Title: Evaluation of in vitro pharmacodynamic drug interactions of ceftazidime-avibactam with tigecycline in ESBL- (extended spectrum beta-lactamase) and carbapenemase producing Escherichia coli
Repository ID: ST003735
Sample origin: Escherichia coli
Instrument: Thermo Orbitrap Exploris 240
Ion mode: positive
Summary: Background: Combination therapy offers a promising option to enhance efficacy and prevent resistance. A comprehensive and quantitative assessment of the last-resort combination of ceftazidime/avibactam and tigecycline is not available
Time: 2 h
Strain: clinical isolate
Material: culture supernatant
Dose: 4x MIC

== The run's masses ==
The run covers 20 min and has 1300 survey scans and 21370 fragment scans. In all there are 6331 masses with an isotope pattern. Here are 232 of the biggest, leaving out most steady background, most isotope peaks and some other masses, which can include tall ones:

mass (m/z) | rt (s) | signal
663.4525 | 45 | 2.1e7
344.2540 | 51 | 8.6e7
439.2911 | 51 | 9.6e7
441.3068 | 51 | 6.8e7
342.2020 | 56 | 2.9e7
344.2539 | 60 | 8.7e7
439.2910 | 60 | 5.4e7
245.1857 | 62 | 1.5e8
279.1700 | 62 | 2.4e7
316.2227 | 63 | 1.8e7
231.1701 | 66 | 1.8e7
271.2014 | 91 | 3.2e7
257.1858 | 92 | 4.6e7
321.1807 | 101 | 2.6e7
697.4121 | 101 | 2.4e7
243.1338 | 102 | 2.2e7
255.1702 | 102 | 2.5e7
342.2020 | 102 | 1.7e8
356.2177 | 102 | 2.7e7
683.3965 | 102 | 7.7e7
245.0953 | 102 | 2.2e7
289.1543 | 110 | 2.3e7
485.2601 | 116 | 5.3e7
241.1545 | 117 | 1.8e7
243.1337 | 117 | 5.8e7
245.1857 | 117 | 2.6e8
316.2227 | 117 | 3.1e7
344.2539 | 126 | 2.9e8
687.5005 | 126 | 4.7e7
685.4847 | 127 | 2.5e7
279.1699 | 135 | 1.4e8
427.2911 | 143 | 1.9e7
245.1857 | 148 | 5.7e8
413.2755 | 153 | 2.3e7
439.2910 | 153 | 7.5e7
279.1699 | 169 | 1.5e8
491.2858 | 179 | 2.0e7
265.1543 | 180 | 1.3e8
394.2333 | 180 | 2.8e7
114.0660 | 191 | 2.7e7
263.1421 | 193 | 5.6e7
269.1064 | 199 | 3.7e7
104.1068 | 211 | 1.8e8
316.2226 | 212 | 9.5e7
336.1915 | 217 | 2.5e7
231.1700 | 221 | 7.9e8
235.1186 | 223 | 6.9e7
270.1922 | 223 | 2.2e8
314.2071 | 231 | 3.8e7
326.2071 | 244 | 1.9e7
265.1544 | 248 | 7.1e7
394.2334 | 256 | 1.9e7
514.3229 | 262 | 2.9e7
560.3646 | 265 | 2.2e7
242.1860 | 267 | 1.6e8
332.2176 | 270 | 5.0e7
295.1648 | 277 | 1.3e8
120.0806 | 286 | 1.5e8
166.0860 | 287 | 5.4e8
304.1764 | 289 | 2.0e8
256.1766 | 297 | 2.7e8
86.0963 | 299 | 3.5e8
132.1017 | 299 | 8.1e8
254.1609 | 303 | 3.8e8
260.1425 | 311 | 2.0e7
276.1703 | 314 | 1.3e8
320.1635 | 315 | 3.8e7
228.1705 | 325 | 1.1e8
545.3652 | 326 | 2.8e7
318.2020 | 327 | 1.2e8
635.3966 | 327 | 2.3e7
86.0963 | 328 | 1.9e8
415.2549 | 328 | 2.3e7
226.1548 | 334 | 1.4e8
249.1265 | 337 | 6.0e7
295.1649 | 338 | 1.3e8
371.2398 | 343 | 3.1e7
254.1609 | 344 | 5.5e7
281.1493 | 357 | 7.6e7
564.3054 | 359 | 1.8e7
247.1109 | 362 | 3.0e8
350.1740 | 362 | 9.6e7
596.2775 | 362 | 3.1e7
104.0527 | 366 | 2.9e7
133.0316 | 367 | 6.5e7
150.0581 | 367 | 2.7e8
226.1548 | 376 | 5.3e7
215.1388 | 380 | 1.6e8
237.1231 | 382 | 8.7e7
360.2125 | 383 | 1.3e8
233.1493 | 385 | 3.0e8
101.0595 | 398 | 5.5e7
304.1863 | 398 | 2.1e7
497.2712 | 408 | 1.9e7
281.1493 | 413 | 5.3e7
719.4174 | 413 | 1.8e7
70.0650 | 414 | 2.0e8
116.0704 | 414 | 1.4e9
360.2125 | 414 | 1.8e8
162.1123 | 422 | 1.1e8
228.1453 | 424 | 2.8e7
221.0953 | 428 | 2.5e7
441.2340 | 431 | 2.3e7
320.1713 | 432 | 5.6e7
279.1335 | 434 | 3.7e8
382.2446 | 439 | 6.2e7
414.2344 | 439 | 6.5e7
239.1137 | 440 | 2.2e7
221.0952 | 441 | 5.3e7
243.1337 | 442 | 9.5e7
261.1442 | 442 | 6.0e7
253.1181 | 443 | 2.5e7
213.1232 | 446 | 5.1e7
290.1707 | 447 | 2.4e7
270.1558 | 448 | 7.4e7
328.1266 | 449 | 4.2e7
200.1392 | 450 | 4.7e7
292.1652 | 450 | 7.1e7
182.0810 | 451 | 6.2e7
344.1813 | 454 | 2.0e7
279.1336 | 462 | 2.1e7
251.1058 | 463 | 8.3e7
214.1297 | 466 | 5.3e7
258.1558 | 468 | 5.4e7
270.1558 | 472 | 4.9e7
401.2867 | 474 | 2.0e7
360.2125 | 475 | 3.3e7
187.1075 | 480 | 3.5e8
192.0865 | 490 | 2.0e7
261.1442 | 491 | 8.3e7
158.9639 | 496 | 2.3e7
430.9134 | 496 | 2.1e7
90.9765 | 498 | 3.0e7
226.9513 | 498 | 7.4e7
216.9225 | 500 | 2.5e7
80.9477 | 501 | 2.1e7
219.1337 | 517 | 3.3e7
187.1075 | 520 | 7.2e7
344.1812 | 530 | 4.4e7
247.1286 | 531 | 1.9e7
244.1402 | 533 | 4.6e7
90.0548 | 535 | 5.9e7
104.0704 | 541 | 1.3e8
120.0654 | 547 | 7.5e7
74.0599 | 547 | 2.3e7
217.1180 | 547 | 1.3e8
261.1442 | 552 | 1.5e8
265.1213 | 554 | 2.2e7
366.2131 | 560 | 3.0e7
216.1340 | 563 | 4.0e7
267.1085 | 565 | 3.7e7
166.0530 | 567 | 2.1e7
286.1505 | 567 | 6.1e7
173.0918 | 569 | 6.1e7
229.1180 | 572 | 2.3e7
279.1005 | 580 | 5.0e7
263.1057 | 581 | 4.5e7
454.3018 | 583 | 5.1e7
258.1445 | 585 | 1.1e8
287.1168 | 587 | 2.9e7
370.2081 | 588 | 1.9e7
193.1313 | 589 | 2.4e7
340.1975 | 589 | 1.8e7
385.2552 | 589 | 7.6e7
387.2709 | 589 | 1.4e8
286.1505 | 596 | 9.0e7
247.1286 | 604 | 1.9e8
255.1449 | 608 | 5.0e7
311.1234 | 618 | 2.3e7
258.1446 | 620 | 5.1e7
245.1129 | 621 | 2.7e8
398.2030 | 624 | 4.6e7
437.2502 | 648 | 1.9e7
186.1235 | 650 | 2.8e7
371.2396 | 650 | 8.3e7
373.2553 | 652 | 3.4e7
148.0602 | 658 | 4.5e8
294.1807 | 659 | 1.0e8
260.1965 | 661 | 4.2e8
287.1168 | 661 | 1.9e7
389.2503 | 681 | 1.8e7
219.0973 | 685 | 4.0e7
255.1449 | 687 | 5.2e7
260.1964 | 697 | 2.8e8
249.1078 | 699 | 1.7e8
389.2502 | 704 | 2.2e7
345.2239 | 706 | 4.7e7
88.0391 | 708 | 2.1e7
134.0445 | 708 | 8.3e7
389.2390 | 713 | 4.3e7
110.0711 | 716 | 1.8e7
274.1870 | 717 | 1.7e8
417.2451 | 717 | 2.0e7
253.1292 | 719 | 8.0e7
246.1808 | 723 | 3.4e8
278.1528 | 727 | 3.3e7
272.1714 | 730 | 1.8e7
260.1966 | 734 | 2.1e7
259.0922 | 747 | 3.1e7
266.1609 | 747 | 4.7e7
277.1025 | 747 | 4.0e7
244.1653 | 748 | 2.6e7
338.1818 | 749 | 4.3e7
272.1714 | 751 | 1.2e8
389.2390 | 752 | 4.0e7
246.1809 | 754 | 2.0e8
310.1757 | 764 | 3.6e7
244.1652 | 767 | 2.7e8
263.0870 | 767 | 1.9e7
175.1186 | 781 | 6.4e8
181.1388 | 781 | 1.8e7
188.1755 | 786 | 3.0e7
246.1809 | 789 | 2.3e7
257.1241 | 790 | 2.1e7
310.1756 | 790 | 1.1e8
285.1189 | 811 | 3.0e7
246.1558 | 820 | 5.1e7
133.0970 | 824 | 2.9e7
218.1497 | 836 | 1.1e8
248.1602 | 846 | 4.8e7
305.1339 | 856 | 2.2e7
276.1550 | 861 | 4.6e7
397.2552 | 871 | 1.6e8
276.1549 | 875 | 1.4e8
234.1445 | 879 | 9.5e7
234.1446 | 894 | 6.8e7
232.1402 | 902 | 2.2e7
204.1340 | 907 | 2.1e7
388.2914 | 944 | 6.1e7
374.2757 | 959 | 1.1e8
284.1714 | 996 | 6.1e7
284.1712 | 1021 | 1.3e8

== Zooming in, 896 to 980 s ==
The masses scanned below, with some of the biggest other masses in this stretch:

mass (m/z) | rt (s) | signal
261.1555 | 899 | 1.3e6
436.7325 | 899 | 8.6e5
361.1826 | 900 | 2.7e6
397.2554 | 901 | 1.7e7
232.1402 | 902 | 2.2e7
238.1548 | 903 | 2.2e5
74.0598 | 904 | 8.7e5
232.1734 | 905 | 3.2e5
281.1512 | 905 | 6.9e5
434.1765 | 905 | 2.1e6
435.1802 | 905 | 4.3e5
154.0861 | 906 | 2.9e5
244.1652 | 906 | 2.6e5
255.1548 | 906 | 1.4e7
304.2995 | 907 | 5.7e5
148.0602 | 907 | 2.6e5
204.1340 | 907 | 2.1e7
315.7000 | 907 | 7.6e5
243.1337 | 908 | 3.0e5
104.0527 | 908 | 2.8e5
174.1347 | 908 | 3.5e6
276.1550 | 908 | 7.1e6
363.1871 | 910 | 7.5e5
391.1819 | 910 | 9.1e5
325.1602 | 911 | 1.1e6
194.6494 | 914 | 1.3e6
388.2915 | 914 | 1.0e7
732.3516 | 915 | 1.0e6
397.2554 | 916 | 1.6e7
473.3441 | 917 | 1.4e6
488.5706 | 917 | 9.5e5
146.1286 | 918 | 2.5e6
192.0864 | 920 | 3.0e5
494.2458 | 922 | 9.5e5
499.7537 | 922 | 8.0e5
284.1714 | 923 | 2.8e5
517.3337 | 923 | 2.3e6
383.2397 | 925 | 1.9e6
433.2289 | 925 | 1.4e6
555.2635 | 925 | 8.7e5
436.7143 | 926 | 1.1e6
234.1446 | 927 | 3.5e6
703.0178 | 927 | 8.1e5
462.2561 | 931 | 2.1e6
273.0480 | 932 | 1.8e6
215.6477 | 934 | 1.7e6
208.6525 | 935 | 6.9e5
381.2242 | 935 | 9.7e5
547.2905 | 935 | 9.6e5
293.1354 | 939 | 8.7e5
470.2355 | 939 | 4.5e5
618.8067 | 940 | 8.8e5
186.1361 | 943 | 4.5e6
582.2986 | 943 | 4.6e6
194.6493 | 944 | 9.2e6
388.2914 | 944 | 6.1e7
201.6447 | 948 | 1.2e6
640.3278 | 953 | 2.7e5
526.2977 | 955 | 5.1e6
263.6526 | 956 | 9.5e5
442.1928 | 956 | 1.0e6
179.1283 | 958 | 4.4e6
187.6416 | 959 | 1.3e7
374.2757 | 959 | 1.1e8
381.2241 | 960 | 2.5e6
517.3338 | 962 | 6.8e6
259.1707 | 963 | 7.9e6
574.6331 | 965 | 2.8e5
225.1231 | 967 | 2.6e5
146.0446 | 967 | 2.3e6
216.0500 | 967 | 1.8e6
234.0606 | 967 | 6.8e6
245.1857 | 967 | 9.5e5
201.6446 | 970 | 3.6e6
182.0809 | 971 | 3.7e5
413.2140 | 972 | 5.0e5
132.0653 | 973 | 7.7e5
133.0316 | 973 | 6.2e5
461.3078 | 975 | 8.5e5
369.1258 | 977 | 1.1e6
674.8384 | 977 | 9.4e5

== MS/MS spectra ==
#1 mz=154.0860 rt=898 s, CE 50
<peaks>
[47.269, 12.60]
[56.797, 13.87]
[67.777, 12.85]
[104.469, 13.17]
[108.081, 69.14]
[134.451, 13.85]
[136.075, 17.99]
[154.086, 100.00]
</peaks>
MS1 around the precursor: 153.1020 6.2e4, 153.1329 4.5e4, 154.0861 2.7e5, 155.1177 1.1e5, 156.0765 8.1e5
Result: Precursor loses H2O to 136.075, CH2O2 to 108.081. Assigned product ions: 136.075 C8H10NO+, 108.081 C7H10N+. Ion formula C8H12NO2+; adduct and structure open. Estimated probability 1.00.

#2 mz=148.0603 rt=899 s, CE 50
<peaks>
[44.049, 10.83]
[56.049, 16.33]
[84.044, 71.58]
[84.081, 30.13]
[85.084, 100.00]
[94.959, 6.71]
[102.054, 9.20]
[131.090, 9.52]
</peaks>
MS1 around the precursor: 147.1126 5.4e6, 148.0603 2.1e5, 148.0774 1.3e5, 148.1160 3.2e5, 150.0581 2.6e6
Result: Precursor loses CH2O2 + H2O to 84.044. Ion formula C5H10NO4+; adduct and structure open. May be an in-source fragment. The spectrum may be mixed.

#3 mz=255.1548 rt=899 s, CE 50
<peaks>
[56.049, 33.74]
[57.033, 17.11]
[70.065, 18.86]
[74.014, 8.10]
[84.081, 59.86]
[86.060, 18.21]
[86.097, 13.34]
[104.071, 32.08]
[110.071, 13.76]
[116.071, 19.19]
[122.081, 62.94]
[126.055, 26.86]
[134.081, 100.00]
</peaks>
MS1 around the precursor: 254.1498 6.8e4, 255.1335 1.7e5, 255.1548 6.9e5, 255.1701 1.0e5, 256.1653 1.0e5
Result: Peaks explained: 134.081 C5H12NO3+, 122.081 C4H12NO3+. C9H23N2O6+; most likely C9H22N2O6 as [M+H]+. No structure assigned. Estimated probability 0.87.
Chance of each structure for C9H22N2O6 [M+H]+: OCC(CO)(CO)NCNC(CO)(CO)CO (in silico): 14% | OCC(CO)N(CO)CN(CO)C(CO)CO (in silico): 4% | not listed: 82%

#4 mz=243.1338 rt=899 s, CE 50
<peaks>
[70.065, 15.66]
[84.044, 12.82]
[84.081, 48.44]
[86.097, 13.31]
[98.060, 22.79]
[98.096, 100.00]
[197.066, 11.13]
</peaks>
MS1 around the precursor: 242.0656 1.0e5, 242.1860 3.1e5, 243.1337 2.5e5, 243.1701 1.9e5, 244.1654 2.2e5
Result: Assigned ions: 98.096 C6H12N+, 84.081 C5H10N+. Ion formula C11H19N2O4+; adduct and structure open. Estimated probability 0.99.

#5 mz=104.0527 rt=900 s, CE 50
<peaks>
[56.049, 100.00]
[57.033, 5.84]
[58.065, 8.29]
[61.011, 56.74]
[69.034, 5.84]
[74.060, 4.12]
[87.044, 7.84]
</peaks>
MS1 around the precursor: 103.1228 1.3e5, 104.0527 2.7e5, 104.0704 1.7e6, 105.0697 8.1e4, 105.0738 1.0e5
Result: Ion formula C4H10NS+; adduct and structure open. May be an in-source fragment. Estimated probability 1.00.

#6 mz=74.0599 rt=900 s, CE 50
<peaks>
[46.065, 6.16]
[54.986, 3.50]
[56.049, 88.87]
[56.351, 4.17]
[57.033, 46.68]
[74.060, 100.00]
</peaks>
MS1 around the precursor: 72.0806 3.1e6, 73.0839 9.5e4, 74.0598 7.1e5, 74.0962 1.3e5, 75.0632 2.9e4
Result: Precursor loses NH3 to 57.033, H2O to 56.049. Fragments: 57.033 C3H5O+, 56.049 C3H6N+, 46.065 C2H8N+. C3H8NO+; most likely C3H7NO as [M+H]+. No structure assigned. Estimated probability 0.89.
Chance of each structure for C3H7NO [M+H]+: Aminoacetone, CC(=O)CN: 39% | Propanamide, CCC(N)=O: 9% | 2-aminoprop-2-en-1-ol, C=C(N)CO: 3% | not listed: 49%

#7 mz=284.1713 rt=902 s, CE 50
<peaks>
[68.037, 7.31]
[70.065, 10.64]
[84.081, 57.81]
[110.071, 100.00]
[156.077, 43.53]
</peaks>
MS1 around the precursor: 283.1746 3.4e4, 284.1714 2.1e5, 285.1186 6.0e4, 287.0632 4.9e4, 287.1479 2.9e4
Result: Assigned product ions: 110.071 C5H8N3+, 84.081 C5H10N+. Likely lysylhistidine, NCCCCC(N)C(=O)NC(Cc1cnc[nH]1)C(=O)O or a close isomer (C12H21N5O3, [M+H]+). Estimated probability 0.71.

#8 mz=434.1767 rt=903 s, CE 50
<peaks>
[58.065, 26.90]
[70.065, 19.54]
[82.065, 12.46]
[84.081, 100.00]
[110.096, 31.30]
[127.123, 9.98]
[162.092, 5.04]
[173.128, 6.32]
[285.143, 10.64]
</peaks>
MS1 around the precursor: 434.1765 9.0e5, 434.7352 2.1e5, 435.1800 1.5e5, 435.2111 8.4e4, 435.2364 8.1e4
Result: Low-mass fragments fit 110.096 C7H12N+, 84.081 C5H10N+, 82.065 C5H8N+, 70.065 C4H8N+, 58.065 C3H8N+. Often a marker: 84.081 (lysine or pipecolate immonium), 70.065 (proline immonium); isomers are possible.

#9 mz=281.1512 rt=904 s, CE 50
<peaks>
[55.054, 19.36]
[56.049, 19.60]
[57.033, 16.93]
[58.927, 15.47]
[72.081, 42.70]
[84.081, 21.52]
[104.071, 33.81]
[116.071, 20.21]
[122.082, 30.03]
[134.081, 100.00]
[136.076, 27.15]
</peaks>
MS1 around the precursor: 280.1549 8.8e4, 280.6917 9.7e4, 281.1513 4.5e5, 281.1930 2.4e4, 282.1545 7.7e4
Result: Low-mass fragments fit 134.081 C5H12NO3+, 104.071 C4H10NO2+, 84.081 C5H10N+, 72.081 C4H10N+, 56.049 C3H6N+. Often a marker: 84.081 (lysine or pipecolate immonium); isomers are possible.

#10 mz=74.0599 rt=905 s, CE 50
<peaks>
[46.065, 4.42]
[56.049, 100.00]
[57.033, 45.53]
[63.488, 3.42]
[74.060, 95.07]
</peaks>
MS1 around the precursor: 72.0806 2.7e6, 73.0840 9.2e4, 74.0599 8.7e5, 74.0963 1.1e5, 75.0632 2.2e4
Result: Precursor loses NH3 to 57.033, H2O to 56.049. Fragment formulas: 57.033 C3H5O+, 56.049 C3H6N+, 46.065 C2H8N+. C3H8NO+; most likely C3H7NO as [M+H]+. No structure assigned. Estimated probability 0.89.
Chance of each structure for C3H7NO [M+H]+: Aminoacetone, CC(=O)CN: 39% | Propanamide, CCC(N)=O: 9% | 2-aminoprop-2-en-1-ol, C=C(N)CO: 3% | not listed: 49%

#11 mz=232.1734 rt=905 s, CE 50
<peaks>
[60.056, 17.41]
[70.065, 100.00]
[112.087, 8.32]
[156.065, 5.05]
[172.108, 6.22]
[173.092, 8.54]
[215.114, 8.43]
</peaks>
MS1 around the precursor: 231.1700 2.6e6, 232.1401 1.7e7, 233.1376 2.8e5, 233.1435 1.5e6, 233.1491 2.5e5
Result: C11H23N2O3+; most likely C11H22N2O3 as [M+H]+. No structure assigned. What was isolated is the M+1 isotope of that ion. Estimated probability 0.81. The spectrum may be mixed.

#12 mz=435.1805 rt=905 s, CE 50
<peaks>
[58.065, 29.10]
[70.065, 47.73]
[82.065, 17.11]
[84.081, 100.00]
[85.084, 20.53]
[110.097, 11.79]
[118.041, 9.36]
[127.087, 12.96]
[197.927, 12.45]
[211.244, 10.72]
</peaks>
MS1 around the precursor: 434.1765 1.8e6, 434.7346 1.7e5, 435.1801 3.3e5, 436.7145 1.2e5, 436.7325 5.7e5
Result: Low-mass fragments fit 127.087 C6H11N2O+, 84.081 C5H10N+, 82.065 C5H8N+, 70.065 C4H8N+, 58.065 C3H8N+. Often a marker: 84.081 (lysine or pipecolate immonium), 70.065 (proline immonium); isomers are possible. Formula candidates: C27H23N4O2+ 0.13.

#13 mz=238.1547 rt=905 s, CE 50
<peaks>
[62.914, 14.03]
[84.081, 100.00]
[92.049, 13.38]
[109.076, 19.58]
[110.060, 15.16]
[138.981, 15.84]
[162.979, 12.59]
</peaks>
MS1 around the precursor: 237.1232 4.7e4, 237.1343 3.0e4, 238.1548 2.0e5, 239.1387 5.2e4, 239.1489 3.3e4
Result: Fragment formulas: 110.060 C6H8NO+, 109.076 C6H9N2+, 92.049 C6H6N+, 84.081 C5H10N+. C12H20N3O2+; most likely C12H19N3O2 as [M+H]+. No structure assigned. Estimated probability 0.82.

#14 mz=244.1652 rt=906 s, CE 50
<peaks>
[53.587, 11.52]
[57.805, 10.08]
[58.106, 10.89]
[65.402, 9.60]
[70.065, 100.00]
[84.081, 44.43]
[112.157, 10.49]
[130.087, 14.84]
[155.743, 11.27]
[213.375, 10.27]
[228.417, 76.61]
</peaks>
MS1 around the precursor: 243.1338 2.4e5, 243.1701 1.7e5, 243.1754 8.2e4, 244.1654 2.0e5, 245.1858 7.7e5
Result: Fragments: 130.087 C6H12NO2+, 84.081 C5H10N+, 70.065 C4H8N+. C11H22N3O3+; most likely C11H21N3O3 as [M+H]+. No structure assigned. Estimated probability 0.99. Likely class: Carboxylic acids and derivatives.
Chance of each structure for C11H21N3O3 [M+H]+: prolyllysine, NCCCCC(NC(=O)C1CCCN1)C(=O)O: 15% | N6-Prolyl-Lysine, NC(CCCCNC(=O)C1CCCN1)C(=O)O: 5% | not listed: 80%

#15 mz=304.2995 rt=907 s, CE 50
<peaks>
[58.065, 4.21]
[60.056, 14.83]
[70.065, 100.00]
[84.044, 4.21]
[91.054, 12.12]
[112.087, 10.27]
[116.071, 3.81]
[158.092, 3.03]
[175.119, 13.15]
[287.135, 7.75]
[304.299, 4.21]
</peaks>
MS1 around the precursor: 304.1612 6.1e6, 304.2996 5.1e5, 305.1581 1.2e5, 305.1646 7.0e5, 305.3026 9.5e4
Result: Peaks explained: 91.054 C7H7+, 70.065 C4H8N+, 58.065 C3H8N+. Tentatively Benzododecinium, CCCCCCCCCCCC[N+](C)(C)Cc1ccccc1 or a related isomer (C21H38N, [M]+). Estimated probability 0.68. The spectrum may be mixed.

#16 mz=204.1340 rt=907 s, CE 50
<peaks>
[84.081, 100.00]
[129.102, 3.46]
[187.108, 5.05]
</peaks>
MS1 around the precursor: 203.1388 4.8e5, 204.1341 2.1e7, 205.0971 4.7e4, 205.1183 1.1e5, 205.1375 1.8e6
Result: Assigned product ions: 187.108 C8H15N2O3+, 84.081 C5H10N+. Tentatively lysylglycine, NCCCCC(N)C(=O)NCC(=O)O or a related isomer (C8H17N3O3, [M+H]+). Estimated probability 0.67. Likely class: Carboxylic acids and derivatives.

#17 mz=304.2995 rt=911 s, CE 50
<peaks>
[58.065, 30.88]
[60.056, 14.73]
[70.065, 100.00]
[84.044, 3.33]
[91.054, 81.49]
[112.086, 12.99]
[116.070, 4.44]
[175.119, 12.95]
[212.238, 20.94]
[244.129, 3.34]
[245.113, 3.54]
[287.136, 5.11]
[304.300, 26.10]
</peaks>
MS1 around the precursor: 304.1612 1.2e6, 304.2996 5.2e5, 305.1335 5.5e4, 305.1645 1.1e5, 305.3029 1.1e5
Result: Tentatively Benzododecinium, CCCCCCCCCCCC[N+](C)(C)Cc1ccccc1 or a related isomer (C21H38N, [M]+). The call may need more than this one scan. Estimated probability 0.50. The spectrum may be mixed.

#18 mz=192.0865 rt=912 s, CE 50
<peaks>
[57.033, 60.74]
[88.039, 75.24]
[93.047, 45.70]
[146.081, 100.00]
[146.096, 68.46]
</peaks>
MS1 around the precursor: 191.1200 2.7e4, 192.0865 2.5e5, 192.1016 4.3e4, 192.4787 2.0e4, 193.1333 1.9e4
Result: Precursor loses CH2O2 to 146.081. Peaks explained: 146.081 C6H12NO3+, 88.039 C3H6NO2+. C7H14NO5+; most likely C7H13NO5 as [M+H]+. No structure assigned. Estimated probability 0.75. Likely class: Carboxylic acids and derivatives.
Chance of each structure for C7H13NO5 [M+H]+: 2-(1-carboxyethylamino)-4-hydroxybutanoic acid, CC(NC(CCO)C(=O)O)C(=O)O: 10% | 2-[carboxymethyl(2-hydroxypropyl)amino]acetic acid, CC(O)CN(CC(=O)O)CC(=O)O: 3% | not listed: 87%

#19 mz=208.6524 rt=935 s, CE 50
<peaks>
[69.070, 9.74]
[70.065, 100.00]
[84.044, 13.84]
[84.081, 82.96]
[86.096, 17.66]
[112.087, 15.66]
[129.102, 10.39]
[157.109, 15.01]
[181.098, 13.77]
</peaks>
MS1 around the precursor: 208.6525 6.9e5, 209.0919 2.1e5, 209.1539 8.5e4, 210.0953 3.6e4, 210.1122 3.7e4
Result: No confident match or formula.

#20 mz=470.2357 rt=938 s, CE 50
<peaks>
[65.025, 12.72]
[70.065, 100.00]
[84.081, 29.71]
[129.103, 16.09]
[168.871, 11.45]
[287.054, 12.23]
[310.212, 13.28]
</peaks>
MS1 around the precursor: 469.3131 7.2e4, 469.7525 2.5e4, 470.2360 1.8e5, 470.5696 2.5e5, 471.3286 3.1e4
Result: Low-mass fragments fit 84.081 C5H10N+, 70.065 C4H8N+. Often a marker: 84.081 (lysine or pipecolate immonium), 70.065 (proline immonium); isomers are possible. The spectrum may be mixed.

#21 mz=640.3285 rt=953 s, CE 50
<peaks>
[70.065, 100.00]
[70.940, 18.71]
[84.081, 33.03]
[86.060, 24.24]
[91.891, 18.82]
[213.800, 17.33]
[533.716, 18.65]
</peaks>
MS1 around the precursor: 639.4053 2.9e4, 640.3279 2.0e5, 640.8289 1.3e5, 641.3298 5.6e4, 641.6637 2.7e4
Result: Low-mass fragments fit 86.060 C4H8NO+, 84.081 C5H10N+, 70.065 C4H8N+. Often a marker: 84.081 (lysine or pipecolate immonium), 70.065 (proline immonium); isomers are possible.

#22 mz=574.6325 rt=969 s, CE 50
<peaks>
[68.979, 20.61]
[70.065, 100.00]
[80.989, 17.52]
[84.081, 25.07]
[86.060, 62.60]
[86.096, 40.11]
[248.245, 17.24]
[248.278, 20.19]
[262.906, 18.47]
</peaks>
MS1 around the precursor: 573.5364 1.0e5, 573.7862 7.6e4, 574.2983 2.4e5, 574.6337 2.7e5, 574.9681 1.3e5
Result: Low-mass fragments fit 86.096 C5H12N+, 86.060 C4H8NO+, 84.081 C5H10N+, 70.065 C4H8N+. Often a marker: 86.096 (leucine or isoleucine immonium), 84.081 (lysine or pipecolate immonium), 70.065 (proline immonium); isomers are possible. The spectrum may be mixed.

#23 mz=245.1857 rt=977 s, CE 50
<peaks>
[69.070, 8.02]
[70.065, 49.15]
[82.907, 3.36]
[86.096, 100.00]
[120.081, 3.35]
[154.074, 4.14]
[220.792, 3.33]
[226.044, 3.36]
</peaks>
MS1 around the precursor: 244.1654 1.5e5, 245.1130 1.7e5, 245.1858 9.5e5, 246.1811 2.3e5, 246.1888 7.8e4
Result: Assigned product ions: 86.096 C5H12N+, 70.065 C4H8N+, 69.070 C5H9+. Tentatively H-Leu-Ile-OH, CCC(C)C(NC(=O)C(N)CC(C)C)C(=O)O or a related isomer (C12H24N2O3, [M+H]+). Estimated probability 0.57.

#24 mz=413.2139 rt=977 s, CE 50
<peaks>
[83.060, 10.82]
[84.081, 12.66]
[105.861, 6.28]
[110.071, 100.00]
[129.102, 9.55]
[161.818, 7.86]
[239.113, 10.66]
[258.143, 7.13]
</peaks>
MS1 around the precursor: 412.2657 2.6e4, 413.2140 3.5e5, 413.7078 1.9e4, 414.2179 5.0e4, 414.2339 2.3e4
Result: Assigned product ions: 129.102 C6H13N2O+, 110.071 C5H8N3+, 84.081 C5H10N+, 83.060 C4H7N2+. Tentatively NCCCCC(NC(=O)C(N)Cc1cnc[nH]1)C(=O)NC(CCC(=O)O)C(=O)O or a related isomer (C17H28N6O6, [M+H]+). Estimated probability 0.58. Likely class: Polypeptides.

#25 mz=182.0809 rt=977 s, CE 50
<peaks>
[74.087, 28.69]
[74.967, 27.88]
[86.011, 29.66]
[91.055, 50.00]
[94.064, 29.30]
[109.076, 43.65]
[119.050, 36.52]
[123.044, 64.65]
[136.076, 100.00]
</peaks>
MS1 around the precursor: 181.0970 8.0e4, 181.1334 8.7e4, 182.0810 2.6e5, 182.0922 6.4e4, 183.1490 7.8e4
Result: Precursor loses CH2O2 to 136.076. Assigned product ions: 136.076 C8H10NO+, 123.044 C7H7O2+, 119.050 C8H7O+, 91.055 C7H7+. Likely Tyrosine, NC(Cc1ccc(O)cc1)C(=O)O (C9H11NO3, [M+H]+). Estimated probability 0.89.
Chance of each structure for C9H11NO3 [M+H]+: Tyrosine, NC(Cc1ccc(O)cc1)C(=O)O: 89% | not listed: 11%

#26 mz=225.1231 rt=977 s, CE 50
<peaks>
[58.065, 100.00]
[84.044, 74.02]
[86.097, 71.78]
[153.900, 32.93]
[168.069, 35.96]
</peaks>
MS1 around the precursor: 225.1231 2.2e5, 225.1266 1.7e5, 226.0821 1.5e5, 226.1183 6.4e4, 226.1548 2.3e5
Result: Peaks explained: 84.044 C4H6NO+, 58.065 C3H8N+. C11H17N2O3+; most likely C11H16N2O3 as [M+H]+. No structure assigned. Estimated probability 0.71.

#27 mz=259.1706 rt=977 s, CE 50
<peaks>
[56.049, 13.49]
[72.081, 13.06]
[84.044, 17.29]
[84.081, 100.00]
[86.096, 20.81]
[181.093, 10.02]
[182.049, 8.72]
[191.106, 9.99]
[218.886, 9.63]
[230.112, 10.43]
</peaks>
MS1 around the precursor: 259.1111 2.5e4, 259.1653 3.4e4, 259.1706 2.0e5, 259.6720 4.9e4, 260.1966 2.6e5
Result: Low-mass fragments fit 56.049 C3H6N+.

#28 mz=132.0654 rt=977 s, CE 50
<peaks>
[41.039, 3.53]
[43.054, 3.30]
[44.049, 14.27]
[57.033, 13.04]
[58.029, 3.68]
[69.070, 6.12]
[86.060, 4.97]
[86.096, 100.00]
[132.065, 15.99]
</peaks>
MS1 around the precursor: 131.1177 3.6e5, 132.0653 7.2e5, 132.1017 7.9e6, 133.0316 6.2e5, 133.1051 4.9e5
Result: Assigned ions: 86.060 C4H8NO+, 57.033 C3H5O+, 44.049 C2H6N+. Ion formula C5H10NO3+; adduct and structure open. Much of the strong signal is not assigned to this ion. The spectrum may be mixed.

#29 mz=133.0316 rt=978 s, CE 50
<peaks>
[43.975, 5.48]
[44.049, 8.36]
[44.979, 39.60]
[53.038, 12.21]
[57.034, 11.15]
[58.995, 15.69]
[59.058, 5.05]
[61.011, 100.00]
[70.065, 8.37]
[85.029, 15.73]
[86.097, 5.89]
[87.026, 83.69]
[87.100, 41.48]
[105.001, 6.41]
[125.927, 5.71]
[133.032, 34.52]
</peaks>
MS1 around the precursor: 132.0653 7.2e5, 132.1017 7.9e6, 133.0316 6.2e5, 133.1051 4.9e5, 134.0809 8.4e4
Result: Precursor loses CH2O2 to 87.026, CH4S to 85.029. Fragments: 87.026 C4H7S+, 61.011 C2H5S+. C5H9O2S+; most likely C5H8O2S as [M+H]+. No structure assigned. Estimated probability 0.72.
Chance of each structure for C5H8O2S [M+H]+: 3-methylsulfanyloxolan-2-one, CSC1CCOC1=O: 19% | not listed: 81%

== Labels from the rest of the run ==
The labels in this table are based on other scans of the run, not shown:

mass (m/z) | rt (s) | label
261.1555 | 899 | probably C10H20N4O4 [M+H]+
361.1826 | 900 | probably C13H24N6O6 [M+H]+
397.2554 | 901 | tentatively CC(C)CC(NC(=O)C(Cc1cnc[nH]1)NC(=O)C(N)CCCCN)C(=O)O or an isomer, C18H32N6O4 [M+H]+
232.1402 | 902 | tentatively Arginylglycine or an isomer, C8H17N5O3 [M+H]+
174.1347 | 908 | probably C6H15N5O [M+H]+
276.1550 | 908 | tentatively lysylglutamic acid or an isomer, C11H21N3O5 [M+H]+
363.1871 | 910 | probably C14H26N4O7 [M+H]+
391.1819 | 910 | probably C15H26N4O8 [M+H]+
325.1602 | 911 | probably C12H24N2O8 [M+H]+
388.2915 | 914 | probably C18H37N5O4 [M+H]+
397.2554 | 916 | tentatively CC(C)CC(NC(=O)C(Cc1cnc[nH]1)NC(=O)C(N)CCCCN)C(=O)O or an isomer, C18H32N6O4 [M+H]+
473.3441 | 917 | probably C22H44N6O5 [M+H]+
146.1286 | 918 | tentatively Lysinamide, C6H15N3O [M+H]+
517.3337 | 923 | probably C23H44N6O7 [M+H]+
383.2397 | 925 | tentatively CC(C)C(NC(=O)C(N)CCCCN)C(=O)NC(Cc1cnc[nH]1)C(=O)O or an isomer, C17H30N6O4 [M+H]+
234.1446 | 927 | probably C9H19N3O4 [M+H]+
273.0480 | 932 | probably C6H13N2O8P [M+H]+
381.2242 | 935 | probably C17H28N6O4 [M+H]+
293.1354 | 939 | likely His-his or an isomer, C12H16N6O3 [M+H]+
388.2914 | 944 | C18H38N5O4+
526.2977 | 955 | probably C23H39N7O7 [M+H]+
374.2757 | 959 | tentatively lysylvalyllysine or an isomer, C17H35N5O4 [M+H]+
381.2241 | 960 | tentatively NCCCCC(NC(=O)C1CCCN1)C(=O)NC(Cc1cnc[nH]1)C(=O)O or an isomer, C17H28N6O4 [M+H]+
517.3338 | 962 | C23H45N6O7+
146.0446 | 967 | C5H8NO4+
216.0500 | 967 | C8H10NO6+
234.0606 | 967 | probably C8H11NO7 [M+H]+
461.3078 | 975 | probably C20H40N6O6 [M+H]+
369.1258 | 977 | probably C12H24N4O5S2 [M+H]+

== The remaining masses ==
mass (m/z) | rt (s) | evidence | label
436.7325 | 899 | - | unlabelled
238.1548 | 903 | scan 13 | probably C12H19N3O2 [M+H]+
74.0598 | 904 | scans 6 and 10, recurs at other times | probably C3H7NO [M+H]+ (perhaps background, or a peak's tail)
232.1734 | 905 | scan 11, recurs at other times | perhaps an isotope peak of C11H23N2O3+ (perhaps background, or a peak's tail)
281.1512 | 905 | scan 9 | unlabelled
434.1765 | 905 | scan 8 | unlabelled
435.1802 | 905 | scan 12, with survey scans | probably an isotope peak of 434.1765
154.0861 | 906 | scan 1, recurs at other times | C8H12NO2+ (perhaps background, or a peak's tail)
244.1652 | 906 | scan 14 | probably C11H21N3O3 [M+H]+
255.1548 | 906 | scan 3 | probably C9H22N2O6 [M+H]+
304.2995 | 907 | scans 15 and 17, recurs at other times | tentatively Benzododecinium or an isomer, C21H38N [M]+ (the spectrum may be mixed), usually a lab contaminant (perhaps background, or a peak's tail)
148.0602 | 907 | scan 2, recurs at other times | probably C5H10NO4+ (the spectrum may be mixed) (perhaps background, or a peak's tail)
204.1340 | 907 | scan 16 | tentatively lysylglycine or an isomer, C8H17N3O3 [M+H]+
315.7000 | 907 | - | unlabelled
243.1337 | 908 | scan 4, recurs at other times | C11H19N2O4+ (perhaps background, or a peak's tail)
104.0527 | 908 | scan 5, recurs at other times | C4H10NS+ (perhaps background, or a peak's tail)
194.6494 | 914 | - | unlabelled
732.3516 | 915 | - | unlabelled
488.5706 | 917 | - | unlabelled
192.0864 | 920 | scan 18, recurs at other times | probably C7H13NO5 [M+H]+ (perhaps background, or a peak's tail)
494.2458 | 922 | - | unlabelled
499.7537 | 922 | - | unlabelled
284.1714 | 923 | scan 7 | likely lysylhistidine or an isomer, C12H21N5O3 [M+H]+
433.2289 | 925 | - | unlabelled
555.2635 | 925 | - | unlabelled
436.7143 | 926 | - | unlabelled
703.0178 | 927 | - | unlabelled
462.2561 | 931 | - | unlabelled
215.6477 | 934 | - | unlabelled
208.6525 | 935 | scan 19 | unlabelled
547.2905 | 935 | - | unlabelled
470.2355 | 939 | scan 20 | unlabelled
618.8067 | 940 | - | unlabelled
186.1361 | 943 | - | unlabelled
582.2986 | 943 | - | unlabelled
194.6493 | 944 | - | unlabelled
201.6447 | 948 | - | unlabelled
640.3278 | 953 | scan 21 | unlabelled
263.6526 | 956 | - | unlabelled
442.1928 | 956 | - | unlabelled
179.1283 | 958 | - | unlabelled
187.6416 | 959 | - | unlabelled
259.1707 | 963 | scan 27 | unlabelled
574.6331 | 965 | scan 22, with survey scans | probably an isotope peak of 574.2989
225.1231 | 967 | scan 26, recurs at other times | probably C11H16N2O3 [M+H]+ (perhaps background, or a peak's tail)
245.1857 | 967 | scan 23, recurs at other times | tentatively H-Leu-Ile-OH or an isomer, C12H24N2O3 [M+H]+ (perhaps background, or a peak's tail)
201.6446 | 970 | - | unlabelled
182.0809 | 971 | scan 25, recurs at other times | likely Tyrosine, C9H11NO3 [M+H]+ (perhaps background, or a peak's tail)
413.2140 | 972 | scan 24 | tentatively NCCCCC(NC(=O)C(N)Cc1cnc[nH]1)C(=O)NC(CCC(=O)O)C(=O)O or an isomer, C17H28N6O6 [M+H]+
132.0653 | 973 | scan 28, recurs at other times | probably C5H10NO3+ (the spectrum may be mixed) (perhaps background, or a peak's tail)
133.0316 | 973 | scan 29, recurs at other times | probably C5H8O2S [M+H]+ (perhaps background, or a peak's tail)
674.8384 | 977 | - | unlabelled